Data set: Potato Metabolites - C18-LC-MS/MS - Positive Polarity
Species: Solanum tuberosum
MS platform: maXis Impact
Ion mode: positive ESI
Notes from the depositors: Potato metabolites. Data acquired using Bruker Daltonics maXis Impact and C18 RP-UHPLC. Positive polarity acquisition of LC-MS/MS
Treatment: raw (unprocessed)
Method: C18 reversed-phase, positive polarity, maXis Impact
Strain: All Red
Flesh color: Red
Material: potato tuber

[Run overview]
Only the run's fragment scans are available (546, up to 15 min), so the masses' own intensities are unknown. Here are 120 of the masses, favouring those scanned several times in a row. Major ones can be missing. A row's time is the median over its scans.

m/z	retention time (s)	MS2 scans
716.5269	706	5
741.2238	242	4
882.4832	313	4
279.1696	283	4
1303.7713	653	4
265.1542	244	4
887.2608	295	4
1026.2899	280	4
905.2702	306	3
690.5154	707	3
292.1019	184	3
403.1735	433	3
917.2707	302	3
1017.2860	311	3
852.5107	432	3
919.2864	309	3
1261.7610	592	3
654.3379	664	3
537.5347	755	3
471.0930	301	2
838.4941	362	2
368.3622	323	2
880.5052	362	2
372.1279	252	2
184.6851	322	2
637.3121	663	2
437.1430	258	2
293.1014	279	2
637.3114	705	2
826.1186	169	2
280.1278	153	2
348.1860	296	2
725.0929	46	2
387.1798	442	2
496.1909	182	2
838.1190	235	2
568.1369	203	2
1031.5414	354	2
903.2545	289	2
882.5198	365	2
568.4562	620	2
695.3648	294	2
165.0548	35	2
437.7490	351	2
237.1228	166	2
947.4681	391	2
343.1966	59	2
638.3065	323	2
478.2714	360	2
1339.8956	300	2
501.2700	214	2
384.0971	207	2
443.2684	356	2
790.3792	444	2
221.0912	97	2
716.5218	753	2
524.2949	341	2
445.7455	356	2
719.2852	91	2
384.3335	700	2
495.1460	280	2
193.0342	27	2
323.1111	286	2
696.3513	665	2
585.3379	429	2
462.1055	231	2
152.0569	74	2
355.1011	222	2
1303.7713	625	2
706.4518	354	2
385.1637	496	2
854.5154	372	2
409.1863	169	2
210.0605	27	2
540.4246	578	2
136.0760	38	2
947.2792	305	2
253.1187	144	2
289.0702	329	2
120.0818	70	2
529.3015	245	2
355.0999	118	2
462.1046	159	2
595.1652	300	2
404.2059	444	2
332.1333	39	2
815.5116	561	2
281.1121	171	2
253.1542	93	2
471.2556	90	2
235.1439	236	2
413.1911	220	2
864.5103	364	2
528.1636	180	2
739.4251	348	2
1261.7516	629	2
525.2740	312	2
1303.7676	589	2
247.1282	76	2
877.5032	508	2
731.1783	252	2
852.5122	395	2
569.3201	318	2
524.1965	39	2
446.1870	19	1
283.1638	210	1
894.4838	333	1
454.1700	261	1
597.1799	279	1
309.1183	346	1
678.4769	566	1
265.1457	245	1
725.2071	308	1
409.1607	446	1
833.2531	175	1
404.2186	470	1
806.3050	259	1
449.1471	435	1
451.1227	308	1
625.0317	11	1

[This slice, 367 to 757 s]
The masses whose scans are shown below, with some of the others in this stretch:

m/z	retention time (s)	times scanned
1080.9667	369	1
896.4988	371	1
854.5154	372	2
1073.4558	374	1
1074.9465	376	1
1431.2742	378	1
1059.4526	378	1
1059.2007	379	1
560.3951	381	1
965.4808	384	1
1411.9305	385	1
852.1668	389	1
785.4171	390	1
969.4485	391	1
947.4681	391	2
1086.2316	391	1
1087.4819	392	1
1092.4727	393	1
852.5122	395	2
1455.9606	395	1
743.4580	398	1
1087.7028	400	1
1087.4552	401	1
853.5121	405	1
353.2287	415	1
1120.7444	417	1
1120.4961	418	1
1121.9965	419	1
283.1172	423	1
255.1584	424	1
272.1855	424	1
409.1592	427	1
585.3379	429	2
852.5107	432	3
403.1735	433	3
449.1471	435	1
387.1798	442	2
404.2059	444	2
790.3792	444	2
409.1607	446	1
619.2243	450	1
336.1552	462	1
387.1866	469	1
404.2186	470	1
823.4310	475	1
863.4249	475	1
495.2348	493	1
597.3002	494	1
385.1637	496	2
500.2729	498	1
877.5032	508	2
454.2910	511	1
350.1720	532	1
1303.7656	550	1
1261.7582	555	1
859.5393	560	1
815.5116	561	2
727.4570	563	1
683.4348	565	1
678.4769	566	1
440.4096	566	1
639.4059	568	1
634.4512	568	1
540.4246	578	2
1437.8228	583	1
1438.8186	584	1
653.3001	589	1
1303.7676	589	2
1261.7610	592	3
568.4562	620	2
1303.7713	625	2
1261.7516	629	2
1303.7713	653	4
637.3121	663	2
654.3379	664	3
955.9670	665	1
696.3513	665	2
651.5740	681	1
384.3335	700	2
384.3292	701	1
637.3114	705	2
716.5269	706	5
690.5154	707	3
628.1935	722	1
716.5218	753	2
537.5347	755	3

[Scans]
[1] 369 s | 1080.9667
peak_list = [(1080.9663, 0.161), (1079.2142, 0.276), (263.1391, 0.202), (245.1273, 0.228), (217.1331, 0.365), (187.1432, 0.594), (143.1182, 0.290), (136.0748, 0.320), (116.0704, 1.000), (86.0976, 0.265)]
By mass alone: 143.1182 C7H15N2O+, 116.0704 C5H10NO2+. No formula scored well. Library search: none.

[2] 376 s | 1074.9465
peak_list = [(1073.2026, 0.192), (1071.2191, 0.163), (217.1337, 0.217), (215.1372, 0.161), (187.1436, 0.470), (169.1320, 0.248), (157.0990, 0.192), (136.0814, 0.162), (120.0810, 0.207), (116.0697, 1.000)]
By mass alone: 120.0810 C8H10N+, 116.0697 C5H10NO2+. Often a marker: 120.0810 (phenylalanine immonium); isomers are possible. No formula scored well. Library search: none.

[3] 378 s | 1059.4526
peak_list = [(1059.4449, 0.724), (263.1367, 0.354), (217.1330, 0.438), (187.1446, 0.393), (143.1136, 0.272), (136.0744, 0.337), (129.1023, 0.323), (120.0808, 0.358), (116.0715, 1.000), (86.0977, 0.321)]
Ion formula probably C45H67N14O12S2+. This scan alone may not settle the call.
Peaks: m/z 120.0808 C8H10N+ | m/z 129.1023 C6H13N2O+ | m/z 187.1446 C9H19N2O2+ | m/z 217.1330 C13H17N2O+ | m/z 1059.4449 C45H67N14O12S2+ precursor

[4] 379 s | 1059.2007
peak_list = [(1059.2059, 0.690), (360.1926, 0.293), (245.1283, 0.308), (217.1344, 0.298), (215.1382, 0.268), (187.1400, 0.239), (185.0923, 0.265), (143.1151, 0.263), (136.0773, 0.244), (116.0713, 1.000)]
By mass alone: 116.0713 C5H10NO2+. No formula scored well. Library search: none.

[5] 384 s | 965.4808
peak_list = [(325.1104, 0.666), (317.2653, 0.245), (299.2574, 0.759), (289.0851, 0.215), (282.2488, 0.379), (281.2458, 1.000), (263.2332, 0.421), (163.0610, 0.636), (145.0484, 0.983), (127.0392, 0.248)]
By mass alone: 127.0392 C6H7O3+. No formula scored well. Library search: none.

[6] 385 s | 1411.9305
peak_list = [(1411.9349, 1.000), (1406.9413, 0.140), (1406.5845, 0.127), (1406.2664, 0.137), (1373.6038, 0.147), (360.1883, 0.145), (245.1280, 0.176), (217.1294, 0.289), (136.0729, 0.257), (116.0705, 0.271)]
By mass alone: 116.0705 C5H10NO2+. No formula scored well. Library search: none.

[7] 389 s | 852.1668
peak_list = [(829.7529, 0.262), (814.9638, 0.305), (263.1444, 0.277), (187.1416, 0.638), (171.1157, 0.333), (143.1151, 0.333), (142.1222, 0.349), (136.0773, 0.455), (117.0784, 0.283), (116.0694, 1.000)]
By mass alone: 171.1157 C13H15+, 116.0694 C5H10NO2+. No formula scored well. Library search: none.

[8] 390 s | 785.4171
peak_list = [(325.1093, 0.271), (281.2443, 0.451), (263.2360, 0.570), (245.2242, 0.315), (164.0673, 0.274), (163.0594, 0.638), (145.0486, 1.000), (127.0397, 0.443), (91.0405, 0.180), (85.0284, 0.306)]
Ion formula probably C36H65O18+. This scan alone may not settle the call.
Peaks: m/z 85.0284 C4H5O2+ | m/z 127.0397 C6H7O3+ | m/z 145.0486 C6H9O4+ | m/z 163.0594 C6H11O5+ | m/z 263.2360 C18H31O+

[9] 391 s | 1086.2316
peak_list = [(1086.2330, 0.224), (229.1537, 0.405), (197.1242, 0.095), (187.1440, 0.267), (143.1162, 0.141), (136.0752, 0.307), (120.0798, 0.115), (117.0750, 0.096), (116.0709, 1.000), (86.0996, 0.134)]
By mass alone: 120.0798 C8H10N+, 116.0709 C5H10NO2+. No formula scored well. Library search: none.

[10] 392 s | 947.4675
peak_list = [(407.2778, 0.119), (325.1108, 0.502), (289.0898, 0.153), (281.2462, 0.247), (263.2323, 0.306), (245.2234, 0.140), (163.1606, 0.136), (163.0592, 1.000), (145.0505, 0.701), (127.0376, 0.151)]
The ion is C42H75O23+. This scan alone may not settle the call.

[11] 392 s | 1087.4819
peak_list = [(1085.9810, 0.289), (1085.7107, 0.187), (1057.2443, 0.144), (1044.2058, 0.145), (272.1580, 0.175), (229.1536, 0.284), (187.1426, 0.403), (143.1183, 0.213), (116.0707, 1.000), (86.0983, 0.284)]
By mass alone: 143.1183 C7H15N2O+, 116.0707 C5H10NO2+. No formula scored well. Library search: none.

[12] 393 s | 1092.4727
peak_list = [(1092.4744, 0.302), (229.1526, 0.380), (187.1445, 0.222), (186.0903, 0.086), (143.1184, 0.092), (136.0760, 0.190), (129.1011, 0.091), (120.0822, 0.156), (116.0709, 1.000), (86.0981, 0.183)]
By mass alone: 143.1184 C7H15N2O+, 136.0760 C8H10NO+, 116.0709 C5H10NO2+. Often a marker: 136.0760 (tyrosine immonium); isomers are possible. No formula scored well. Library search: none.

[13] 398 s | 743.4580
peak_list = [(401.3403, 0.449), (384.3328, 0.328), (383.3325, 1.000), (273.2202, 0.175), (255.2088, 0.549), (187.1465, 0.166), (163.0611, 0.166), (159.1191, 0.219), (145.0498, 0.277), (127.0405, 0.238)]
The ion is C39H67O13+. This scan alone may not settle the call.

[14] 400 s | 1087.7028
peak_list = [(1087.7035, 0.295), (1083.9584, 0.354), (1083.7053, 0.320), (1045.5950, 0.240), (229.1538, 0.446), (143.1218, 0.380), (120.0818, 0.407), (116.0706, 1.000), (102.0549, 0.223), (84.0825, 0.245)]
By mass alone: 116.0706 C5H10NO2+, 102.0549 C4H8NO2+. No formula scored well. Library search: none.

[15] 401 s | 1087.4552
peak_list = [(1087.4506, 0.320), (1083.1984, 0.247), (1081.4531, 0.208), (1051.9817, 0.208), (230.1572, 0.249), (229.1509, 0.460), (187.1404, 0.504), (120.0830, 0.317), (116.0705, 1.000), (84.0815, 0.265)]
By mass alone: 116.0705 C5H10NO2+, 84.0815 C5H10N+. Often a marker: 84.0815 (lysine or pipecolate immonium); isomers are possible. No formula scored well. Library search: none.

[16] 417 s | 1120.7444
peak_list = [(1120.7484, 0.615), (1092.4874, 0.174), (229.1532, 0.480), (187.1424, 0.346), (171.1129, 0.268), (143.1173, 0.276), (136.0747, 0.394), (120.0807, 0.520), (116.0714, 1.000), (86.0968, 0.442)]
By mass alone: 120.0807 C8H10N+, 116.0714 C5H10NO2+, 86.0968 C5H12N+. Often a marker: 120.0807 (phenylalanine immonium), 86.0968 (leucine or isoleucine immonium); isomers are possible. No formula scored well. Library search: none.

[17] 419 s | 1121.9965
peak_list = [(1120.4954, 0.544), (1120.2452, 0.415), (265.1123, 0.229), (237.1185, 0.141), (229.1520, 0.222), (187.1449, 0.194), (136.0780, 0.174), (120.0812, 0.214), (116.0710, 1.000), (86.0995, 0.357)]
By mass alone: 120.0812 C8H10N+, 116.0710 C5H10NO2+. Often a marker: 120.0812 (phenylalanine immonium); isomers are possible. No formula scored well. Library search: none.

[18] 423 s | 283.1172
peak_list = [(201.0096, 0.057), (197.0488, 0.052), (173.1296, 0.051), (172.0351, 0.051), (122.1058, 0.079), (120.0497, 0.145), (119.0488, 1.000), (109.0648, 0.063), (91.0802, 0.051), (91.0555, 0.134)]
C14H19O6+; most likely C14H18O6 as [M+H]+. No structure assigned. This scan alone may not settle the call.
Peaks: m/z 109.0648 C7H9O+ (loss of C7H10O5) | m/z 119.0488 C8H7O+ (loss of C6H12O5)

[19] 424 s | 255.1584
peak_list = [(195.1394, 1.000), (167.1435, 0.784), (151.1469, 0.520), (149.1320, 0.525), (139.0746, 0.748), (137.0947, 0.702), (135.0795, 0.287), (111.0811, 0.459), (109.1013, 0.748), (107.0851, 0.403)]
The ion is C14H23O4+.
Peaks: m/z 107.0851 C8H11+ (loss of C6H12O4) | m/z 109.1013 C8H13+ (loss of C6H10O4) | m/z 111.0811 C7H11O+ (loss of C7H12O3) | m/z 135.0795 C9H11O+ (loss of C5H12O3) | m/z 139.0746 C8H11O2+ (loss of C6H12O2) | m/z 149.1320 C11H17+ (loss of C3H6O4) | m/z 151.1469 C11H19+ (loss of C3H4O4) | m/z 167.1435 C11H19O+ (loss of C3H4O3)

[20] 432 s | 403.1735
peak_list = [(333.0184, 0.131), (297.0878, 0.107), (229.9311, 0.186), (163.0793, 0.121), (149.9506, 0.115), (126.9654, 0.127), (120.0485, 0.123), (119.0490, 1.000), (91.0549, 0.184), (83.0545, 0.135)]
Ion formula probably C22H27O7+. Much of the strong signal is not assigned to this ion.

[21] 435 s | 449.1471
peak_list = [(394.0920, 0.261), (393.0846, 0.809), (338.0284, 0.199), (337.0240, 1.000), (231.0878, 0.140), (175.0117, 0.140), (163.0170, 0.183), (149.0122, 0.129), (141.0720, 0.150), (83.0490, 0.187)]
Precursor loses C4H8 to 393.0846. No formula scored well. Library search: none.

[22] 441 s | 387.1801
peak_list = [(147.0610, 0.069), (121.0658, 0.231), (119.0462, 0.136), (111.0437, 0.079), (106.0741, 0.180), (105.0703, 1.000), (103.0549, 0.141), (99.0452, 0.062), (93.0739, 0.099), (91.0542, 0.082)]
C22H27O6+; most likely C22H26O6 as [M+H]+. No structure assigned.
Possible structures for C22H26O6 [M+H]+ (probability): Cc1ccc(C2OC3COC(c4ccc(C)cc4)OC3C(C(O)CO)O2)cc1, p=39% | Cc1cccc(C2OC3COC(c4cccc(C)c4)OC3C(C(O)CO)O2)c1, p=13% | Cc1ccc(C2OC3COC(c4ccccc4C)OC3C(C(O)CO)O2)cc1, p=6% | Cc1ccccc1C1OC2COC(c3ccccc3C)OC2C(C(O)CO)O1, p=4% | not listed, p=38%
Peaks: m/z 91.0542 C7H7+ | m/z 103.0549 C8H7+ | m/z 105.0703 C8H9+ | m/z 111.0437 C6H7O2+

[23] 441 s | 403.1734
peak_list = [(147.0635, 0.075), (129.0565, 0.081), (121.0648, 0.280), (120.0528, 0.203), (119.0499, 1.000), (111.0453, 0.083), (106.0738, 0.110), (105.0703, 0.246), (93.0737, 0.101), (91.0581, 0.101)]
Ion formula probably C22H27O7+. This scan alone may not settle the call.
Peaks: m/z 105.0703 C8H9+ | m/z 119.0499 C8H7O+ | m/z 121.0648 C8H9O+

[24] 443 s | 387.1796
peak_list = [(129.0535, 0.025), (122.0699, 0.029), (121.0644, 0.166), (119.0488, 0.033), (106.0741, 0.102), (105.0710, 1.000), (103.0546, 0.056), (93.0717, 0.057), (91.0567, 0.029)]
Ion formula probably C22H27O6+. This scan alone may not settle the call.

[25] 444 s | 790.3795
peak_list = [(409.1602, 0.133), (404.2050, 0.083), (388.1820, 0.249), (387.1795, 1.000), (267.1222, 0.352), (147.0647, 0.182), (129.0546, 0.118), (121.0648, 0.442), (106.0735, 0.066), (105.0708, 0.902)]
Elutes with scan 22, and the two masses fit one molecule, C22H26O6, as [M+H]+ there and [2M+NH4]+ here. That would make the ion C44H56NO12+.
Peaks: m/z 121.0648 C8H9O+ | m/z 129.0546 C6H9O3+ | m/z 147.0647 C6H11O4+ | m/z 267.1222 C14H19O5+ | m/z 387.1795 C22H27O6+ | m/z 404.2050 C22H30NO6+ | m/z 409.1602 C31H21O+

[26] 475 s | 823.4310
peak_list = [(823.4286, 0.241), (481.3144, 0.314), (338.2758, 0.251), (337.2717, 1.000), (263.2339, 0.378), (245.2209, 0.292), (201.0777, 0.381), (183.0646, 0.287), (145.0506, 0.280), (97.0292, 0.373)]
By mass alone: 97.0292 C5H5O2+. No formula scored well. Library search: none.

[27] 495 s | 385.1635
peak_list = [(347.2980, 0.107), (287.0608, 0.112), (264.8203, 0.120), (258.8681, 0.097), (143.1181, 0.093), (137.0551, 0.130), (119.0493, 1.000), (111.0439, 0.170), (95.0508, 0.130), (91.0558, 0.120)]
C22H25O6+; most likely C22H24O6 as [M+H]+. No structure assigned. This scan alone may not settle the call.
Peaks: m/z 111.0439 C6H7O2+ | m/z 119.0493 C8H7O+

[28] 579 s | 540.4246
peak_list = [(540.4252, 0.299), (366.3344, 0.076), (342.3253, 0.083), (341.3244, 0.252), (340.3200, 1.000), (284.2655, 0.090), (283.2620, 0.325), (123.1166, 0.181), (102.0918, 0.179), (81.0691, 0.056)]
C31H58NO6+; most likely C31H57NO6 as [M+H]+. No structure assigned. Class: Fatty Acyls.
Possible structures for C31H57NO6 [M+H]+ (probability): CCCCCCCCCCCCCCCC(=O)OCCN1C(C)(C)CC(OC(=O)CCC(=O)O)CC1(C)C (in silico), p=23% | not listed, p=77%
Peaks: m/z 81.0691 C6H9+ | m/z 102.0918 C5H12NO+ | m/z 123.1166 C9H15+ | m/z 283.2620 C18H35O2+ | m/z 340.3200 C21H42NO2+ | m/z 366.3344 C23H44NO2+ (loss of C8H14O4) | m/z 540.4252 C31H58NO6+ precursor

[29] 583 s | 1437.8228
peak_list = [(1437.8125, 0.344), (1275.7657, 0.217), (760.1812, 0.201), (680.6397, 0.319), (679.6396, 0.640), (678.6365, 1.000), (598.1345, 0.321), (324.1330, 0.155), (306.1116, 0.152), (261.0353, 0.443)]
Precursor loses C6H10O5 to 1275.7657. No formula scored well. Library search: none.

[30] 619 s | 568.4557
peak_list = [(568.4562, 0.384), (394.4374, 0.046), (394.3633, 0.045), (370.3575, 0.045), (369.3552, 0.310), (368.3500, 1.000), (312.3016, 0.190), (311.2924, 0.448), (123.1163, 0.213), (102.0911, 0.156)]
C33H62NO6+; most likely C33H61NO6 as [M+H]+. No structure assigned.
Possible structures for C33H61NO6 [M+H]+ (probability): CCCCCCCCCCCCCCCCCC(=O)OCCN1C(C)(C)CC(OC(=O)CCC(=O)O)CC1(C)C (in silico), p=21% | not listed, p=79%
Peaks: m/z 102.0911 C5H12NO+ | m/z 123.1163 C9H15+ | m/z 311.2924 C20H39O2+ | m/z 368.3500 C23H46NO2+ | m/z 568.4562 C33H62NO6+ precursor

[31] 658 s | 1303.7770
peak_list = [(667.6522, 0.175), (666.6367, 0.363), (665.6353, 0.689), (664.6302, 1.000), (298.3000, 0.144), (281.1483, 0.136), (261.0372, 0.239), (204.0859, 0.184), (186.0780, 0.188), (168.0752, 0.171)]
No formula scored well. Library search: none.

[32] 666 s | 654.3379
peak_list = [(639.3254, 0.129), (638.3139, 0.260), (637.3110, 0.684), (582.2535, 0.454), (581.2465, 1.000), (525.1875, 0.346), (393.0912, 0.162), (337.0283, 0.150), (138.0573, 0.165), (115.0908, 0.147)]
Precursor loses NH3 to 637.3110. No formula scored well. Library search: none.

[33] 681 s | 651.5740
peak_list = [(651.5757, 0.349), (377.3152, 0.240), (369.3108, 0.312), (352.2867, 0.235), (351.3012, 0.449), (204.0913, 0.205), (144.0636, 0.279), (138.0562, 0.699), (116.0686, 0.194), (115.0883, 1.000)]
No formula scored well. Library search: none.

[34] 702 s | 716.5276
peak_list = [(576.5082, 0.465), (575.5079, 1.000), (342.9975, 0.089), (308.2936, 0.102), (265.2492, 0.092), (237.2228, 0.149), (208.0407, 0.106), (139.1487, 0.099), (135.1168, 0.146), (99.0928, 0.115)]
Precursor loses C2H8NO4P to 575.5079. By mass alone: 139.1487 C10H19+, 135.1168 C10H15+. No formula scored well. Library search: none.

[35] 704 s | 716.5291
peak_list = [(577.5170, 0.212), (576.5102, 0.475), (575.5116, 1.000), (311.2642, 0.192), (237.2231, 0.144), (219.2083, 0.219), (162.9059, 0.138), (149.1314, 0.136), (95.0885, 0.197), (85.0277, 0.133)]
Precursor loses C2H8NO4P to 575.5116. By mass alone: 149.1314 C11H17+, 85.0277 C4H5O2+. No formula scored well. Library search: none.

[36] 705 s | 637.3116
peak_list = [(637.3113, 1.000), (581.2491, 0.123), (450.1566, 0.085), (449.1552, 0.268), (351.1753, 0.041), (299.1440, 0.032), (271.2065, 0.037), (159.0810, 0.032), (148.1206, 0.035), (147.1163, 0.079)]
Precursor loses C4H8 to 581.2491. By mass alone: 147.1163 C11H15+. No formula scored well. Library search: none.

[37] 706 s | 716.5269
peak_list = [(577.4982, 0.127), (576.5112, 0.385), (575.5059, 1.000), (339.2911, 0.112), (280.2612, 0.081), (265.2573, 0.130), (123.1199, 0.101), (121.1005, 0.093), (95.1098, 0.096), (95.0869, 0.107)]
Precursor loses C2H8NO4P to 575.5059. By mass alone: 121.1005 C9H13+. No formula scored well. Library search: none.

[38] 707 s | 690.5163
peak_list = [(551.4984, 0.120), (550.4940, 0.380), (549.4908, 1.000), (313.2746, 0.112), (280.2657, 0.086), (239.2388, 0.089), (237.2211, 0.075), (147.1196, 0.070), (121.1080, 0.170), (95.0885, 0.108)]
No formula scored well. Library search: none.

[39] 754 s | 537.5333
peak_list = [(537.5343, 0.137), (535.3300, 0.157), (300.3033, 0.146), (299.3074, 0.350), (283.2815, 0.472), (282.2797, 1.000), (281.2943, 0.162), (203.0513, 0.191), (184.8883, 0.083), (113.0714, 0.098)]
C34H69N2O2+; most likely C34H68N2O2 as [M+H]+. No structure assigned. This scan alone may not settle the call.
Possible structures for C34H68N2O2 [M+H]+ (probability): N-[2-(hexadecanoylamino)ethyl]hexadecanamide, CCCCCCCCCCCCCCCC(=O)NCCNC(=O)CCCCCCCCCCCCCCC, p=28% | 2-hexyl-N-[2-(2-hexyldecanoylamino)ethyl]decanamide, CCCCCCCCC(CCCCCC)C(=O)NCCNC(=O)C(CCCCCC)CCCCCCCC, p=4% | not listed, p=68%
Peaks: m/z 113.0714 C5H9N2O+ | m/z 281.2943 C18H37N2+ | m/z 282.2797 C18H36NO+ | m/z 537.5343 C34H69N2O2+ precursor

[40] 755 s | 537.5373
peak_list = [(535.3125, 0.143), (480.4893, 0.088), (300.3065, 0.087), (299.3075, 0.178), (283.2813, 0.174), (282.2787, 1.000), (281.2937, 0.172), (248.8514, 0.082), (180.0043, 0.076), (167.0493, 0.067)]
Ion formula probably C34H69N2O2+. This scan alone may not settle the call.
Possible structures for C34H68N2O2 [M+H]+ (probability): N-[2-(hexadecanoylamino)ethyl]hexadecanamide, CCCCCCCCCCCCCCCC(=O)NCCNC(=O)CCCCCCCCCCCCCCC, p=23% | 2-hexyl-N-[2-(2-hexyldecanoylamino)ethyl]decanamide, CCCCCCCCC(CCCCCC)C(=O)NCCNC(=O)C(CCCCCC)CCCCCCCC, p=4% | not listed, p=73%
Peaks: m/z 281.2937 C18H37N2+ | m/z 282.2787 C18H36NO+

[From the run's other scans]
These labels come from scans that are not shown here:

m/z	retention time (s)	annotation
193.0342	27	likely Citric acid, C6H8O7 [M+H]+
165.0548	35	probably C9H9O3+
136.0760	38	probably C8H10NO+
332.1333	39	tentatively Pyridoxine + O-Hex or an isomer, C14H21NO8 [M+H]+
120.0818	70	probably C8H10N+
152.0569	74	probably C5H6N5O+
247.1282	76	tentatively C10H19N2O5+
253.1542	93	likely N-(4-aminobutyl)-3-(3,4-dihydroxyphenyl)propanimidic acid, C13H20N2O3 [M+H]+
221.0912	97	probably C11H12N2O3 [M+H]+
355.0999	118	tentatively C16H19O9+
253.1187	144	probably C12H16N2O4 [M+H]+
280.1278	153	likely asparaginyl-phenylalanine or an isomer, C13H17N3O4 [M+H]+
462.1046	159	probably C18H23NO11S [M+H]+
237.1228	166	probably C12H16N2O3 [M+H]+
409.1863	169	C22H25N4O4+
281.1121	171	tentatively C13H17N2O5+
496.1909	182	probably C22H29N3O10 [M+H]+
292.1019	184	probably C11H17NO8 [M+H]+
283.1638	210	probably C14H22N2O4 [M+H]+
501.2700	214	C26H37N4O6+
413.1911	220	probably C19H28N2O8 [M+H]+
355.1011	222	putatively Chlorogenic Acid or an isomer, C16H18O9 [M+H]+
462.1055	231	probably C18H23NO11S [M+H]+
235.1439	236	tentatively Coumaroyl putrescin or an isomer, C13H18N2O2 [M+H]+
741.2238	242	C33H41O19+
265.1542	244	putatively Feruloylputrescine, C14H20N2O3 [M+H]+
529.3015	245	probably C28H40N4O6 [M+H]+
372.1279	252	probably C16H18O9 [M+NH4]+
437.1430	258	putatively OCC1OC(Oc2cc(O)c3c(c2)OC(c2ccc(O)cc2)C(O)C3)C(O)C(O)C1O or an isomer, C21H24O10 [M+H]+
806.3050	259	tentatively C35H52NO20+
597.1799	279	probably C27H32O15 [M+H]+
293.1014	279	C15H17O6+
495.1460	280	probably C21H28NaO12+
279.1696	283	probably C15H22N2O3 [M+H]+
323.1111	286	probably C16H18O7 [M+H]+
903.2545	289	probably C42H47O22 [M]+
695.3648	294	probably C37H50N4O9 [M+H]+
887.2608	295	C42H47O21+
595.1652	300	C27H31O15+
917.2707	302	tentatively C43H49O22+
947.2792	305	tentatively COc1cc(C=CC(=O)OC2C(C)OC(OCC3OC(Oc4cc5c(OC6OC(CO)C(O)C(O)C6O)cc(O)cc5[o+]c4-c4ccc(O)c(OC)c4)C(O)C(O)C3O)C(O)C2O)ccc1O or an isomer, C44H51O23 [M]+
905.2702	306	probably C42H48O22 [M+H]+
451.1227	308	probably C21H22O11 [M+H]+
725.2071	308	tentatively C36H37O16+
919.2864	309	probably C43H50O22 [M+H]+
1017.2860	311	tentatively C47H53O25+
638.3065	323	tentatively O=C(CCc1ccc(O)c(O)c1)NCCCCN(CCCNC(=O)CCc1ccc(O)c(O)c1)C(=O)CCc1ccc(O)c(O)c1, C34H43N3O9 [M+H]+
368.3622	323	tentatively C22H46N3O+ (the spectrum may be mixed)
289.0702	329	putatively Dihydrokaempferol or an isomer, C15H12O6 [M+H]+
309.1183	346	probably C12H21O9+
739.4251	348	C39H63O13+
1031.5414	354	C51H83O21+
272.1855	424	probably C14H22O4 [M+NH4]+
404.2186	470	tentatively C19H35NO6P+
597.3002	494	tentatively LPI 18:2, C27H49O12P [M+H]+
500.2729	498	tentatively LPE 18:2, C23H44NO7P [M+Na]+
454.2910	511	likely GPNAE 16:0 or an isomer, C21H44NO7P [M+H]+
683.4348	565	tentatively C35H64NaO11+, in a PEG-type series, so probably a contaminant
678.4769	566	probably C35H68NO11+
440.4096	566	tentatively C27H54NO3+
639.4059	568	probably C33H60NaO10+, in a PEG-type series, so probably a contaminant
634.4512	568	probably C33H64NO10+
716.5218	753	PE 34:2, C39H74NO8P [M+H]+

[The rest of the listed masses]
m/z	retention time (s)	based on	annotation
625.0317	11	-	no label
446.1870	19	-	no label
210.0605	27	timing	probably [M+NH4]+ of the molecule that gives 193.0342 (likely Citric acid)
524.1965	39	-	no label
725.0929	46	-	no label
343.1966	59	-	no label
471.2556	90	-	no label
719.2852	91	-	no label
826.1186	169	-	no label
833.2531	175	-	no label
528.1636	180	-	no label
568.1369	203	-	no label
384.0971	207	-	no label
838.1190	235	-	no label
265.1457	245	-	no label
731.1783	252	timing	probably [2M+Na]+ of the molecule that gives 372.1279 (C16H18O9)
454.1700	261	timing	probably [M+NH4]+ of the molecule that gives 437.1430 (C21H24O10)
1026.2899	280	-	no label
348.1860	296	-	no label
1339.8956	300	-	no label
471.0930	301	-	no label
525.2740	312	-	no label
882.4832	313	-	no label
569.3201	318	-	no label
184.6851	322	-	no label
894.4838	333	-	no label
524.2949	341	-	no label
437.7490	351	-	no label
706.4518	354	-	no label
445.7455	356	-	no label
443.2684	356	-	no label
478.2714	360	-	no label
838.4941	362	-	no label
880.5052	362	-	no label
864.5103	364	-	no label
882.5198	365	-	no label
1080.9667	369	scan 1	no label
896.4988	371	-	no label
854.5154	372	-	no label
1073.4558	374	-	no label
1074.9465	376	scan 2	no label
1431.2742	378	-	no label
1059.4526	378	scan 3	tentatively C45H67N14O12S2+
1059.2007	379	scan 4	no label
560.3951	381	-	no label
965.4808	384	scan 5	no label
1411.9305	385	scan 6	no label
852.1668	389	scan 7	no label
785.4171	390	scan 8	tentatively C36H65O18+
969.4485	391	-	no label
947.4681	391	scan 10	probably C42H75O23+
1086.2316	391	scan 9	no label
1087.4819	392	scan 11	no label
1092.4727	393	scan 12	no label
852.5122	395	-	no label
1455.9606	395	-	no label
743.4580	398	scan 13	probably C39H67O13+
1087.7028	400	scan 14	no label
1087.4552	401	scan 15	no label
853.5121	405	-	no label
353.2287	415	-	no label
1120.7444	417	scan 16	no label
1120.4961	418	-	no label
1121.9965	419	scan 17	no label
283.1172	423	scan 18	probably C14H18O6 [M+H]+
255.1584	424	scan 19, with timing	probably [M+H]+ of the molecule that gives 272.1855 (C14H22O4)
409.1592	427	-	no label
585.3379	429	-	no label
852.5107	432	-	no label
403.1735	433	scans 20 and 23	tentatively C22H27O7+ (the spectrum may be mixed)
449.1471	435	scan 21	no label
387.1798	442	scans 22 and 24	probably C22H26O6 [M+H]+
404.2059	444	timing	probably [M+NH4]+ of the molecule that gives 387.1798 (C22H26O6)
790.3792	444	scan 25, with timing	probably [2M+NH4]+ of the molecule that gives 387.1798 (C22H26O6)
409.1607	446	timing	probably [M+Na]+ of the molecule that gives 387.1798 (C22H26O6)
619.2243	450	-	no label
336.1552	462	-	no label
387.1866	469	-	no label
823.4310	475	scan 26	no label
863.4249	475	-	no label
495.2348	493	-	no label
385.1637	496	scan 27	probably C22H24O6 [M+H]+
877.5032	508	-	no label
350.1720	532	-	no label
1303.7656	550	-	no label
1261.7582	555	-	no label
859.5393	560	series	probably a PEG-type polymer or detergent, one of a series with steps of C2H4O
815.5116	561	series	probably a PEG-type polymer or detergent, one of a series with steps of C2H4O
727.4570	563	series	probably a PEG-type polymer or detergent, one of a series with steps of C2H4O
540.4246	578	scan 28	probably C31H57NO6 [M+H]+
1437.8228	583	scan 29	no label
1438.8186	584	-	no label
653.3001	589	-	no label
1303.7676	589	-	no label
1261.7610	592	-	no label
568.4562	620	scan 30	probably C33H61NO6 [M+H]+
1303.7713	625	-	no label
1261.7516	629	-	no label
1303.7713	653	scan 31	no label
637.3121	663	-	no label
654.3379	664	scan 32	no label
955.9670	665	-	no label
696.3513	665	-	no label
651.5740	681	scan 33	no label
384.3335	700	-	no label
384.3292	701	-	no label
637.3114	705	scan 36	no label
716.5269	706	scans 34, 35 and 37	no label
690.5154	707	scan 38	no label
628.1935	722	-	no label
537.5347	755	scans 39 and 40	probably C34H68N2O2 [M+H]+

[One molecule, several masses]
- At 27 s, 2 masses probably come from one molecule, likely Citric acid (C6H8O7): 193.0342 [M+H]+ and 210.0605 [M+NH4]+.
- At 252 s, 2 masses probably come from one molecule, C16H18O9: 372.1279 [M+NH4]+ and 731.1783 [2M+Na]+.
- At 258 s, 2 masses probably come from one molecule, putatively OCC1OC(Oc2cc(O)c3c(c2)OC(c2ccc(O)cc2)C(O)C3)C(O)C(O)C1O or an isomer (C21H24O10): 437.1430 [M+H]+ and 454.1700 [M+NH4]+.
- At 424 s, 2 masses probably come from one molecule, C14H22O4: 272.1855 [M+NH4]+ and 255.1584 [M+H]+.
- At 442 s, 4 masses probably come from one molecule, C22H26O6: 387.1798 [M+H]+, 409.1607 [M+Na]+, 404.2059 [M+NH4]+ and 790.3792 [2M+NH4]+.